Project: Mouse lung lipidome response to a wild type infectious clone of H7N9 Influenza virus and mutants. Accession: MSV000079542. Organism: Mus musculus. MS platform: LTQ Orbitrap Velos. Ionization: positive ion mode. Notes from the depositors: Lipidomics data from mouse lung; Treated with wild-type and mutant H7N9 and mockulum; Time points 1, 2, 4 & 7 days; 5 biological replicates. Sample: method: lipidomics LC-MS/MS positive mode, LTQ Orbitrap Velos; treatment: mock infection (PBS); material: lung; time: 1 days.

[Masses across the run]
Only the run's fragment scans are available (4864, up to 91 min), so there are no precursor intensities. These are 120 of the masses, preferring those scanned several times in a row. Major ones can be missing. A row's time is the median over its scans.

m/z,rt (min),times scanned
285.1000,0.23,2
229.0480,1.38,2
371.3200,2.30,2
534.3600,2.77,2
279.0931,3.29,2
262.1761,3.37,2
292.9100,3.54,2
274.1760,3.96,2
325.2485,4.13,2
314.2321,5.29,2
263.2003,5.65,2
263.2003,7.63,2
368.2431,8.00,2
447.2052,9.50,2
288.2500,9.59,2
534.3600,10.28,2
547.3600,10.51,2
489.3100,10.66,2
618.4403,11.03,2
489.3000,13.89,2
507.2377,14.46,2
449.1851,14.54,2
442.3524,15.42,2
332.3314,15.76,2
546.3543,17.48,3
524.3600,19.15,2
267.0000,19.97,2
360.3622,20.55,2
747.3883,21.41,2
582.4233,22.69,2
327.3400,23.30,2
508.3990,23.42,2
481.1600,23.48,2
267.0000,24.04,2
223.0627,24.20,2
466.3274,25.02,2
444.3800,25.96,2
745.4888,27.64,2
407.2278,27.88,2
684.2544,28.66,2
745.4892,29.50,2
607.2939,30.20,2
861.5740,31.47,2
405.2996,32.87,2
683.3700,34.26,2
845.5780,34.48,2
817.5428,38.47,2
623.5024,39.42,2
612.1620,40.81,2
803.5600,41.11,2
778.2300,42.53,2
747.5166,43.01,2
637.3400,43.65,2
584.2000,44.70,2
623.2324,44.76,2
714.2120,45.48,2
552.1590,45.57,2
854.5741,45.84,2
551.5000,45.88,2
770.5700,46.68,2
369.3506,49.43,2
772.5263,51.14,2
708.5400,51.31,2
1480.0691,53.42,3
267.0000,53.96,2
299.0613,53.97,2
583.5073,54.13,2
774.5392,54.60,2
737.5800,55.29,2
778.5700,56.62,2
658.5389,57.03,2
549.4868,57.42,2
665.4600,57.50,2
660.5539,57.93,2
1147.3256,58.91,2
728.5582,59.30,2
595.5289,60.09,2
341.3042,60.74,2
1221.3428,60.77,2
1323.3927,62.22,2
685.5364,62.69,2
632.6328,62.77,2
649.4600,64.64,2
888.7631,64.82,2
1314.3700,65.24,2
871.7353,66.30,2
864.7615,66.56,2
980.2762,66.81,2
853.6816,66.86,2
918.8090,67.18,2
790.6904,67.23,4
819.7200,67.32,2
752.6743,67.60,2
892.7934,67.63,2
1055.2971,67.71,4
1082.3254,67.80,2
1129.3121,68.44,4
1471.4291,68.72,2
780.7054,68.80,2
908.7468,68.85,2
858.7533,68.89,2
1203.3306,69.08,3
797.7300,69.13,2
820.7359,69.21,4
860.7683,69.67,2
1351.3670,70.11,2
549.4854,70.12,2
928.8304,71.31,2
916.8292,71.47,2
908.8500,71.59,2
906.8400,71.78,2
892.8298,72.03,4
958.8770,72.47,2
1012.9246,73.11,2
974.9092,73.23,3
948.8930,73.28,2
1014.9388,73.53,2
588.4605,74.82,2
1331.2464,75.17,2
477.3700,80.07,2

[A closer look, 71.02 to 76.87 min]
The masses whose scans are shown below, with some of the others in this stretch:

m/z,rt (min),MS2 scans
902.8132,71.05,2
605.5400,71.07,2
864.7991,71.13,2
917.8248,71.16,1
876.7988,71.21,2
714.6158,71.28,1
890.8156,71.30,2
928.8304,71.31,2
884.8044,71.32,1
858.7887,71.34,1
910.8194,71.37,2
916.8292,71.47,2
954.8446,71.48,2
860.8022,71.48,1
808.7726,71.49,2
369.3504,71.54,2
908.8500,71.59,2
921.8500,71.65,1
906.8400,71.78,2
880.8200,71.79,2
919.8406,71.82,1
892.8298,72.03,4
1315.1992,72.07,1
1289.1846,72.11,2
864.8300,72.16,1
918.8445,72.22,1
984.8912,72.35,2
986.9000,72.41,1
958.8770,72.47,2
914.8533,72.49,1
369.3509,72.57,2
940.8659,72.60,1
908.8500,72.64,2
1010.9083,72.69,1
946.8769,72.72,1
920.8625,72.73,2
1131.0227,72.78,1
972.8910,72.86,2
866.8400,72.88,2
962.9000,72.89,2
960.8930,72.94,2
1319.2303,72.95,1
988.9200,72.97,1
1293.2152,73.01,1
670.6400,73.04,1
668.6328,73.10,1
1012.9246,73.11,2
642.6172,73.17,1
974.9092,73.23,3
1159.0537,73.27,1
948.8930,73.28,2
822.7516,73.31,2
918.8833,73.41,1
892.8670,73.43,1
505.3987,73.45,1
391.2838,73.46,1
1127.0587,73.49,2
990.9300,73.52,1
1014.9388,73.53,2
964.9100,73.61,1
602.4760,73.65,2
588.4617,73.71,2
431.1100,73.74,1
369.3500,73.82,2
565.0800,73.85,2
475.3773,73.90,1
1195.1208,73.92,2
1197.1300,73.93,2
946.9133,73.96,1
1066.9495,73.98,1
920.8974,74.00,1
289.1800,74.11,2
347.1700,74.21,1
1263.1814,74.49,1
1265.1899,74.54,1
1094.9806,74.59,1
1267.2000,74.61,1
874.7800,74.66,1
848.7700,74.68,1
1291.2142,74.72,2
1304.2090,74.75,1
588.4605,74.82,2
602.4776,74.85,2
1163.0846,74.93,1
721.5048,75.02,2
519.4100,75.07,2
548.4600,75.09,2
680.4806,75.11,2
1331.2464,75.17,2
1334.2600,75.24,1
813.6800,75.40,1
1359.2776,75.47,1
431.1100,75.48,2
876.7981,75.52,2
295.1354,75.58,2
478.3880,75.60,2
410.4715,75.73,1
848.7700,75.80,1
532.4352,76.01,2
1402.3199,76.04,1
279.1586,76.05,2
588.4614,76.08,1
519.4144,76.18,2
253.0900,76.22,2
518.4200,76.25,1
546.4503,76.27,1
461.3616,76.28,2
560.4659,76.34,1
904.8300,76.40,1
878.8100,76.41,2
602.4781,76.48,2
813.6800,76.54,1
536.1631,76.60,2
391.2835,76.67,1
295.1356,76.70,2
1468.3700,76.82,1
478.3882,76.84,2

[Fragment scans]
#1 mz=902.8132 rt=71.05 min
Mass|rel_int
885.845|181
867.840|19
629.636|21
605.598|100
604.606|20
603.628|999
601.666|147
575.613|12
Ion formula C57H108NO6+; adduct and structure open. A better scan would help confirm this.

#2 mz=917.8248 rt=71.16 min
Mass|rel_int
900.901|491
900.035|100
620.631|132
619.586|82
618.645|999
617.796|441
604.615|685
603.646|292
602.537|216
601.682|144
Tentative composition C57H109N2O6+. Another ion of the same compound would help confirm this.
Assigned peaks:
602.537 C35H72NO6+
603.646 C42H83O+
620.631 C41H82NO2+

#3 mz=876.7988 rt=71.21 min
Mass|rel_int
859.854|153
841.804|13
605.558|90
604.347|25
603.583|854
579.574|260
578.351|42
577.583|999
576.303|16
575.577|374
Ion formula C55H106NO6+; adduct and structure open. A better scan would help confirm this.

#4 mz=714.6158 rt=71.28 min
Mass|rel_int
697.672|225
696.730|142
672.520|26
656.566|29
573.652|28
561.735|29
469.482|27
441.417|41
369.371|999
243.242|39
Probably CE 22:6, C49H76O2, as [M+NH4]+. A better scan would help confirm this.
Assigned peaks:
369.371 C24H49O2+

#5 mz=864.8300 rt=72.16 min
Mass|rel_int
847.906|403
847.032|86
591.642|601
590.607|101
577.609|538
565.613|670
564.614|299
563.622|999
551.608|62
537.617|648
Tentative composition C55H108NO5+. What was isolated is the M+2 isotope of that ion.

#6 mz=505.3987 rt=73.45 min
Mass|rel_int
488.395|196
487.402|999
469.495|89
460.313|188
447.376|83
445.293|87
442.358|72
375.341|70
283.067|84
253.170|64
Tentative composition C30H53N2O4+. A better scan would help confirm this. Some main peaks are unassigned, so the spectrum may be mixed.

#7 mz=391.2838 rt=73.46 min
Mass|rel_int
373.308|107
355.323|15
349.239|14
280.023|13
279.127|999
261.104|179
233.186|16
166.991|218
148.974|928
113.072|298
Tentative composition C24H39O4+. A better scan would help confirm this. Some main peaks are unassigned, so the spectrum may be mixed.

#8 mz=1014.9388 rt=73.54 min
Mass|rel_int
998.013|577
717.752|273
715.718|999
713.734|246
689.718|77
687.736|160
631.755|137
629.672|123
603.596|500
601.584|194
Tentative composition C65H124NO6+. Likely class: Glycerolipids.
Assigned peaks:
687.736 C48H95O+
689.718 C47H93O2+

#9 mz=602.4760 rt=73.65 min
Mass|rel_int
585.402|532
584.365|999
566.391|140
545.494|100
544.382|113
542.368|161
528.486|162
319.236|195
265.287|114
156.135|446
Tentative composition C37H64NO5+. A better scan would help confirm this.

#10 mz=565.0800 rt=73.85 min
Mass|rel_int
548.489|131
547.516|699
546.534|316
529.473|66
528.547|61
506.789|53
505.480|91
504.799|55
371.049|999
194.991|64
Tentative composition C16H27N2O16P2+. A better scan would help confirm this.

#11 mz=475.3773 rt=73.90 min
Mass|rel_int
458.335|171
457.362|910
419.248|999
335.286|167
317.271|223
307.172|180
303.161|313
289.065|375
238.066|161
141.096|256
Tentative composition C30H51O4+. Some main peaks are unassigned, so the spectrum may be mixed.

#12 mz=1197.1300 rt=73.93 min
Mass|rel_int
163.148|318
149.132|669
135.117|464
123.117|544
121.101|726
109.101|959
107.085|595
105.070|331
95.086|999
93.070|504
Fragments with one fitting formula: 163.148 C12H19+, 149.132 C11H17+, 135.117 C10H15+, 123.117 C9H15+, 121.101 C9H13+, 109.101 C8H13+, 107.085 C8H11+, 105.070 C8H9+, 95.086 C7H11+, 93.070 C7H9+.

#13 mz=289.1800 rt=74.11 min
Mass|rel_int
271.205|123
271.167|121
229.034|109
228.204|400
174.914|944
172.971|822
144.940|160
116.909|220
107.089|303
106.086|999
Tentative composition C18H25O3+. A better scan would help confirm this. Some main peaks are unassigned, so the spectrum may be mixed.

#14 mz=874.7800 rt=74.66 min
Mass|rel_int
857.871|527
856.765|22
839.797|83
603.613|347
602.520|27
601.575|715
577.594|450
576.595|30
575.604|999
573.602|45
Tentative composition C55H104NO6+.

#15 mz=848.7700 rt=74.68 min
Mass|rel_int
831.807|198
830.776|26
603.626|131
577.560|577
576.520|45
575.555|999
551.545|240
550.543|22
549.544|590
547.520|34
Ion formula C53H102NO6+; adduct and structure open. A better scan would help confirm this.

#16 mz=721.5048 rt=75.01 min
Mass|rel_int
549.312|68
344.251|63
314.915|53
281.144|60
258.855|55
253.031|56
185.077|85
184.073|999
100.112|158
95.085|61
Fragments with one fitting formula: 100.112 C6H14N+, 95.085 C7H11+.

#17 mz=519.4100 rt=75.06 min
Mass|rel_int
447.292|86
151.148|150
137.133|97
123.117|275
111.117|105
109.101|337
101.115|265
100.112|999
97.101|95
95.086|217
Fragments with one fitting formula: 151.148 C11H19+, 137.133 C10H17+, 123.117 C9H15+, 111.117 C8H15+, 109.101 C8H13+, 100.112 C6H14N+, 97.101 C7H13+, 95.086 C7H11+.

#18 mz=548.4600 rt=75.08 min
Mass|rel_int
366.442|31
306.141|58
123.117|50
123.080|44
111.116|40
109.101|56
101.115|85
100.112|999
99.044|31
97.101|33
Fragments with one fitting formula: 123.117 C9H15+, 109.101 C8H13+, 100.112 C6H14N+.

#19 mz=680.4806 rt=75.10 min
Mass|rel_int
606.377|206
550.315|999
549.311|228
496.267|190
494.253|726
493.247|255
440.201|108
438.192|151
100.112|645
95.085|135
Fragments with one fitting formula: 100.112 C6H14N+, 95.085 C7H11+.

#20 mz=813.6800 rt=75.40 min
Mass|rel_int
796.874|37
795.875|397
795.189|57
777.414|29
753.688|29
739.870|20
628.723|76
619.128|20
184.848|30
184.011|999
Tentative composition C47H94N2O6P+. A better scan would help confirm this.

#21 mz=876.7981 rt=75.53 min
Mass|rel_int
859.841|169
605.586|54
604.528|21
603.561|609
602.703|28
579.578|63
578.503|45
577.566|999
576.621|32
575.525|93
Ion formula C55H106NO6+; adduct and structure open. A better scan would help confirm this.

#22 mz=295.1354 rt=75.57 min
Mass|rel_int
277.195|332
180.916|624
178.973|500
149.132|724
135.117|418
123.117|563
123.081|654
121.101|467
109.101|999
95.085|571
Ranked ion formulas (unconfirmed): C16H23O3S+, score 0.35. Fragments with one fitting formula: 149.132 C11H17+, 135.117 C10H15+, 123.117 C9H15+, 123.081 C8H11O+, 121.101 C9H13+, 109.101 C8H13+, 95.085 C7H11+.

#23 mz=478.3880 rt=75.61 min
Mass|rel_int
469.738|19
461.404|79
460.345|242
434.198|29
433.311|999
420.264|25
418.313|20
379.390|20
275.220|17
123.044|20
Tentative composition C29H52NO4+. Another ion of the same compound would help confirm this. Some main peaks are unassigned, so the spectrum may be mixed.

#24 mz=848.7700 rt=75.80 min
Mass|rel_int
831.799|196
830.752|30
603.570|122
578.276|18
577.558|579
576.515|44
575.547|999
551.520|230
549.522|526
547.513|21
Tentative composition C53H102NO6+.

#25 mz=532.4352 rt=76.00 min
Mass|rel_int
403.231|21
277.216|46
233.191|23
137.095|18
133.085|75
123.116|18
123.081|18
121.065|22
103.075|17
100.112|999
Tentative composition C33H58NO4+. A better scan would help confirm this.
Assigned peaks:
100.112 C6H14N+
277.216 C18H29O2+

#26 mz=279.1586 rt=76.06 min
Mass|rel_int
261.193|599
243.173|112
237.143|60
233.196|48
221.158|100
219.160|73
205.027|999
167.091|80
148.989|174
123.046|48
Ion formula C16H23O4+; adduct and structure open. A better scan would help confirm this. Some main peaks are unassigned, so the spectrum may be mixed.

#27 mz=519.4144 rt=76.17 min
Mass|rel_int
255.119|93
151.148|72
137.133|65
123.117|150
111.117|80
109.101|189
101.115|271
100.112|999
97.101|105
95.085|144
Ranked ion formulas (unconfirmed): C31H55N2O4+, score 0.64. If right, neutral C31H54N2O4, [M+H]+. If C31H55N2O4+: fragments: 151.148 C11H19+, 137.133 C10H17+, 123.117 C9H15+, 111.117 C8H15+, 109.101 C8H13+, 100.112 C6H14N+, 97.101 C7H13+, 95.085 C7H11+.

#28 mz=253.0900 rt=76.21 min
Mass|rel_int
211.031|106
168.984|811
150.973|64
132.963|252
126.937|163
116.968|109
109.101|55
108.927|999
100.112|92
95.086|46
Fragments with one fitting formula: 109.101 C8H13+.

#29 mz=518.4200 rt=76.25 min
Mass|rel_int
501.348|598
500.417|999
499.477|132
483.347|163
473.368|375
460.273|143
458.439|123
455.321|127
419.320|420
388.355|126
Tentative composition C32H56NO4+. Some main peaks are unassigned, so the spectrum may be mixed.

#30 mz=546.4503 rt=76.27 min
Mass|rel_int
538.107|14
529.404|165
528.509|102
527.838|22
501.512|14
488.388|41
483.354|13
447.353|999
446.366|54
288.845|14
Tentative composition C34H60NO4+. A better scan would help confirm this.

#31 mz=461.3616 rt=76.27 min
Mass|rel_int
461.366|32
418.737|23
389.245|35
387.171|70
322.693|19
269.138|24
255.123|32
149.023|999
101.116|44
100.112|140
Likely formula C29H48O4 ([M+H]+, ion C29H49O4+). Likely class: Benzene and substituted derivatives.
Possible structures for C29H48O4 [M+H]+ (probability):
16% 1-O-decyl 2-O-undecyl benzene-1,2-dicarboxylate, CCCCCCCCCCCOC(=O)c1ccccc1C(=O)OCCCCCCCCCC
10% 2-henicosoxycarbonylbenzoic acid, CCCCCCCCCCCCCCCCCCCCCOC(=O)c1ccccc1C(=O)O
3% 2-O-heptan-2-yl 1-O-tetradecyl benzene-1,2-dicarboxylate, CCCCCCCCCCCCCCOC(=O)c1ccccc1C(=O)OC(C)CCCCC
71% something else
Assigned peaks:
149.023 C8H5O3+
461.366 C29H49O4+ (precursor)

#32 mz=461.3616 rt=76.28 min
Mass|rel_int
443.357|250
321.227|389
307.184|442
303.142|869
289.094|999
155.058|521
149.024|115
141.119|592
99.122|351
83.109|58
Ion formula C29H49O4+; adduct and structure open. A better scan would help confirm this. Some main peaks are unassigned, so the spectrum may be mixed.

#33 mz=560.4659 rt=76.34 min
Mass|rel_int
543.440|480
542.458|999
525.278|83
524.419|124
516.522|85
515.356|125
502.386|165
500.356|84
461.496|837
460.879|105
Tentative composition C35H62NO4+.
Assigned peaks:
542.458 C35H60NO3+ (loss of H2O)
543.440 C35H59O4+ (loss of NH3)

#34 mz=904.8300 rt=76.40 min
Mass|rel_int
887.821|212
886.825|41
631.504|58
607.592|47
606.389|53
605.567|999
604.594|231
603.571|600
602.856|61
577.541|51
Ion formula C57H110NO6+; adduct and structure open. A better scan would help confirm this.

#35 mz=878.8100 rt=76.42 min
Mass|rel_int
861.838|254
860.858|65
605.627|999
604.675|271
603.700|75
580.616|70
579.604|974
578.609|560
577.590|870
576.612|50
Ion formula C55H108NO6+; adduct and structure open. A better scan would help confirm this.

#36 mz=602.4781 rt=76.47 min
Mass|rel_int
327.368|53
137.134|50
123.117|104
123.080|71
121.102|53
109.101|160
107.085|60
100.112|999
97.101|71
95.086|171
Ranked ion formulas (unconfirmed): C37H64NO5+, score 0.57. If C37H64NO5+: fragment formulas: 123.117 C9H15+, 123.080 C8H11O+, 121.102 C9H13+, 109.101 C8H13+, 107.085 C8H11+, 97.101 C7H13+, 95.086 C7H11+.

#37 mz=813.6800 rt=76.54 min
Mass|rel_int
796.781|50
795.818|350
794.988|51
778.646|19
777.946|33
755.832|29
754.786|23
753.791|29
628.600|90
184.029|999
Tentative composition C47H94N2O6P+.
Assigned peaks:
184.029 C8H9O3P+•

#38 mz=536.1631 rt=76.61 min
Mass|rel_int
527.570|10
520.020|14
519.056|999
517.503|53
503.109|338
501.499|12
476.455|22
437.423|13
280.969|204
Likely siloxane background ion. A better scan would help confirm this.

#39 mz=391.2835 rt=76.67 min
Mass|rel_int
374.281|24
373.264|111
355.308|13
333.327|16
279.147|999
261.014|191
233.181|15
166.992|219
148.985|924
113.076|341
Tentative composition C24H39O4+. A better scan would help confirm this. Some main peaks are unassigned, so the spectrum may be mixed.

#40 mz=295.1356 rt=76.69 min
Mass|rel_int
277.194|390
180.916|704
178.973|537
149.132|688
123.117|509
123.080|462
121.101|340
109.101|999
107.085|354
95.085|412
Fragments with one fitting formula: 149.132 C11H17+, 123.117 C9H15+, 123.080 C8H11O+, 121.101 C9H13+, 109.101 C8H13+, 107.085 C8H11+, 95.085 C7H11+.

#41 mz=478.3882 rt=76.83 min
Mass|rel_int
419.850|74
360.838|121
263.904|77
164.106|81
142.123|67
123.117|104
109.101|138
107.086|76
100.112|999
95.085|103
Tentative composition C29H52NO4+. Another ion of the same compound would help confirm this.
Assigned peaks:
95.085 C7H11+
107.086 C8H11+
109.101 C8H13+
123.117 C9H15+

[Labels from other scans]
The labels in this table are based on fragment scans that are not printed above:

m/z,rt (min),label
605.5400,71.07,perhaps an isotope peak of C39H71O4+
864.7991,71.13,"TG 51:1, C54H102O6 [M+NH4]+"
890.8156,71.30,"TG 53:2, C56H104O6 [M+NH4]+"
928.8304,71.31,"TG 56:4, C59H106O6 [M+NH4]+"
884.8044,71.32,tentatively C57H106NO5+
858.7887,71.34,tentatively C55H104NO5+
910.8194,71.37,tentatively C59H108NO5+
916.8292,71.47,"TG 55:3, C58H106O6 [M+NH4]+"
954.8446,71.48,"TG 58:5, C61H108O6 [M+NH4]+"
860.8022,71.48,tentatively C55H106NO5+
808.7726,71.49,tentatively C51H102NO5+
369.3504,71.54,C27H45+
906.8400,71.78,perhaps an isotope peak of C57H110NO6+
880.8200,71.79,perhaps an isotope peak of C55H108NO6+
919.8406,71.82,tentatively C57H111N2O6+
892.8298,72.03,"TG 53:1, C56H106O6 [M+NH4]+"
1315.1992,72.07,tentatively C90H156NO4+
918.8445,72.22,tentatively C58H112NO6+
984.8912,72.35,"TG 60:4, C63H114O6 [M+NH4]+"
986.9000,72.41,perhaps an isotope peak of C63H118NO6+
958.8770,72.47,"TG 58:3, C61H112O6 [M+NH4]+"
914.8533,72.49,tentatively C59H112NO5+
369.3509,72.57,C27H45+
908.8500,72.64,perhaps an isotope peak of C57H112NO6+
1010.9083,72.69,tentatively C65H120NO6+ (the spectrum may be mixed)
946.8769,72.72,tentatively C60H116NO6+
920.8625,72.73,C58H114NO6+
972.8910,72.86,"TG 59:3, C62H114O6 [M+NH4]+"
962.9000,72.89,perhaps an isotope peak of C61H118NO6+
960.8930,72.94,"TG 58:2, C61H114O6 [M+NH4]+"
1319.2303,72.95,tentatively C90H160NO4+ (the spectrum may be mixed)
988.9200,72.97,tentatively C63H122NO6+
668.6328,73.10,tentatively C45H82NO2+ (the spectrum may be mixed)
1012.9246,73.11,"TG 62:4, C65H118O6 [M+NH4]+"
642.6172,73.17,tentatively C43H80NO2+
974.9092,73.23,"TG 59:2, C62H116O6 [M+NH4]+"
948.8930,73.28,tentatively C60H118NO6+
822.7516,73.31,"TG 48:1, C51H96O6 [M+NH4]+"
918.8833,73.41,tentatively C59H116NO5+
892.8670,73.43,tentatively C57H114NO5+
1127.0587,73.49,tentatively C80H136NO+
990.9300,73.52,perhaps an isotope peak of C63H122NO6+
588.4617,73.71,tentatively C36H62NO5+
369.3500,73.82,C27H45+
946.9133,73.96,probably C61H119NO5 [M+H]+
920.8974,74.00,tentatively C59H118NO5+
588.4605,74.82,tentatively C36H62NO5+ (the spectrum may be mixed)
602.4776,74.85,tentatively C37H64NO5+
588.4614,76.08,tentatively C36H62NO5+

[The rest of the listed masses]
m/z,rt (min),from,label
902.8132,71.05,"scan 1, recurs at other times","probably C57H108NO6+ (perhaps background, or a peak's tail)"
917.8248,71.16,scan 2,tentatively C57H109N2O6+
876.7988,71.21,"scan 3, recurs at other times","probably C55H106NO6+ (perhaps background, or a peak's tail)"
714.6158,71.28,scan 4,"likely CE 22:6, C49H76O2 [M+NH4]+"
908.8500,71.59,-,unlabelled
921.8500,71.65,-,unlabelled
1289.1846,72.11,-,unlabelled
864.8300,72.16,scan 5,perhaps an isotope peak of C55H108NO5+
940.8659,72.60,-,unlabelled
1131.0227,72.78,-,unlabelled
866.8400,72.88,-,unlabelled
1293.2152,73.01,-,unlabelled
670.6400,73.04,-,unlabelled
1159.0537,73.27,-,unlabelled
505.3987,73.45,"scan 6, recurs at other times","tentatively C30H53N2O4+ (the spectrum may be mixed) (perhaps background, or a peak's tail)"
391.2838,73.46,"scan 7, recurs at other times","tentatively C24H39O4+ (the spectrum may be mixed) (perhaps background, or a peak's tail)"
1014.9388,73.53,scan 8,tentatively C65H124NO6+
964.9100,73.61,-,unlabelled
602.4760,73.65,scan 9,tentatively C37H64NO5+
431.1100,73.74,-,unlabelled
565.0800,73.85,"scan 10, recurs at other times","tentatively C16H27N2O16P2+ (perhaps background, or a peak's tail)"
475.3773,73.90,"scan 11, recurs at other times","tentatively C30H51O4+ (the spectrum may be mixed) (perhaps background, or a peak's tail)"
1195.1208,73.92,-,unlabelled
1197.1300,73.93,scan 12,unlabelled
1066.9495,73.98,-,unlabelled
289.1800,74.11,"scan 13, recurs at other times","tentatively C18H25O3+ (the spectrum may be mixed) (perhaps background, or a peak's tail)"
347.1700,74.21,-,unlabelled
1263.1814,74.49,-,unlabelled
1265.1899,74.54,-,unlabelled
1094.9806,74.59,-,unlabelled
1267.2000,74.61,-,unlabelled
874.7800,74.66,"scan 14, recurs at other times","tentatively C55H104NO6+ (perhaps background, or a peak's tail)"
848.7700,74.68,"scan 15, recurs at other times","probably C53H102NO6+ (perhaps background, or a peak's tail)"
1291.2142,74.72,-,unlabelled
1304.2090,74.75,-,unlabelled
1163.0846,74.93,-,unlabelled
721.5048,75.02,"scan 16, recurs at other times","unlabelled (perhaps background, or a peak's tail)"
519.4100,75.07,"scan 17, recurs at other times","unlabelled (perhaps background, or a peak's tail)"
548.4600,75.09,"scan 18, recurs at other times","unlabelled (perhaps background, or a peak's tail)"
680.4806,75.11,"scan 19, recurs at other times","unlabelled (perhaps background, or a peak's tail)"
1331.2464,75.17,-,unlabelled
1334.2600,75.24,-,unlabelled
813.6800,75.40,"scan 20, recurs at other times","tentatively C47H94N2O6P+ (perhaps background, or a peak's tail)"
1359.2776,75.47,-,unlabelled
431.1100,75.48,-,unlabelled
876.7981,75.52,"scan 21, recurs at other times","probably C55H106NO6+ (perhaps background, or a peak's tail)"
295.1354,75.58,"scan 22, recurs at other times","unlabelled (perhaps background, or a peak's tail)"
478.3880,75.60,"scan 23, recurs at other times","tentatively C29H52NO4+ (the spectrum may be mixed) (perhaps background, or a peak's tail)"
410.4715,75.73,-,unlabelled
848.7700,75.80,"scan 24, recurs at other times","tentatively C53H102NO6+ (perhaps background, or a peak's tail)"
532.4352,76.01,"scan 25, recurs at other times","tentatively C33H58NO4+ (perhaps background, or a peak's tail)"
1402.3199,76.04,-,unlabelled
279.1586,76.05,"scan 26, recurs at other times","probably C16H23O4+ (the spectrum may be mixed) (perhaps background, or a peak's tail)"
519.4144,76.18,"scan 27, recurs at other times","unlabelled (perhaps background, or a peak's tail)"
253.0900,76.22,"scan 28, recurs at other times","unlabelled (perhaps background, or a peak's tail)"
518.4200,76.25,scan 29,tentatively C32H56NO4+ (the spectrum may be mixed)
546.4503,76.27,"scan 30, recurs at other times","tentatively C34H60NO4+ (perhaps background, or a peak's tail)"
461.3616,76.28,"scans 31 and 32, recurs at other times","probably C29H48O4 [M+H]+ (perhaps background, or a peak's tail)"
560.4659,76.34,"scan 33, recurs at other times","tentatively C35H62NO4+ (perhaps background, or a peak's tail)"
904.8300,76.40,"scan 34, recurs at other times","probably C57H110NO6+ (perhaps background, or a peak's tail)"
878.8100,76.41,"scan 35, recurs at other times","probably C55H108NO6+ (perhaps background, or a peak's tail)"
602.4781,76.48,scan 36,unlabelled
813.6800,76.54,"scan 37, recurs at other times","tentatively C47H94N2O6P+ (perhaps background, or a peak's tail)"
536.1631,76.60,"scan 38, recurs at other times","probably a siloxane background ion (perhaps background, or a peak's tail)"
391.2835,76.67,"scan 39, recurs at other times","tentatively C24H39O4+ (the spectrum may be mixed) (perhaps background, or a peak's tail)"
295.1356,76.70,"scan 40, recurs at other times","unlabelled (perhaps background, or a peak's tail)"
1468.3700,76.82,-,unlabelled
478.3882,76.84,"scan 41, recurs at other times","tentatively C29H52NO4+ (perhaps background, or a peak's tail)"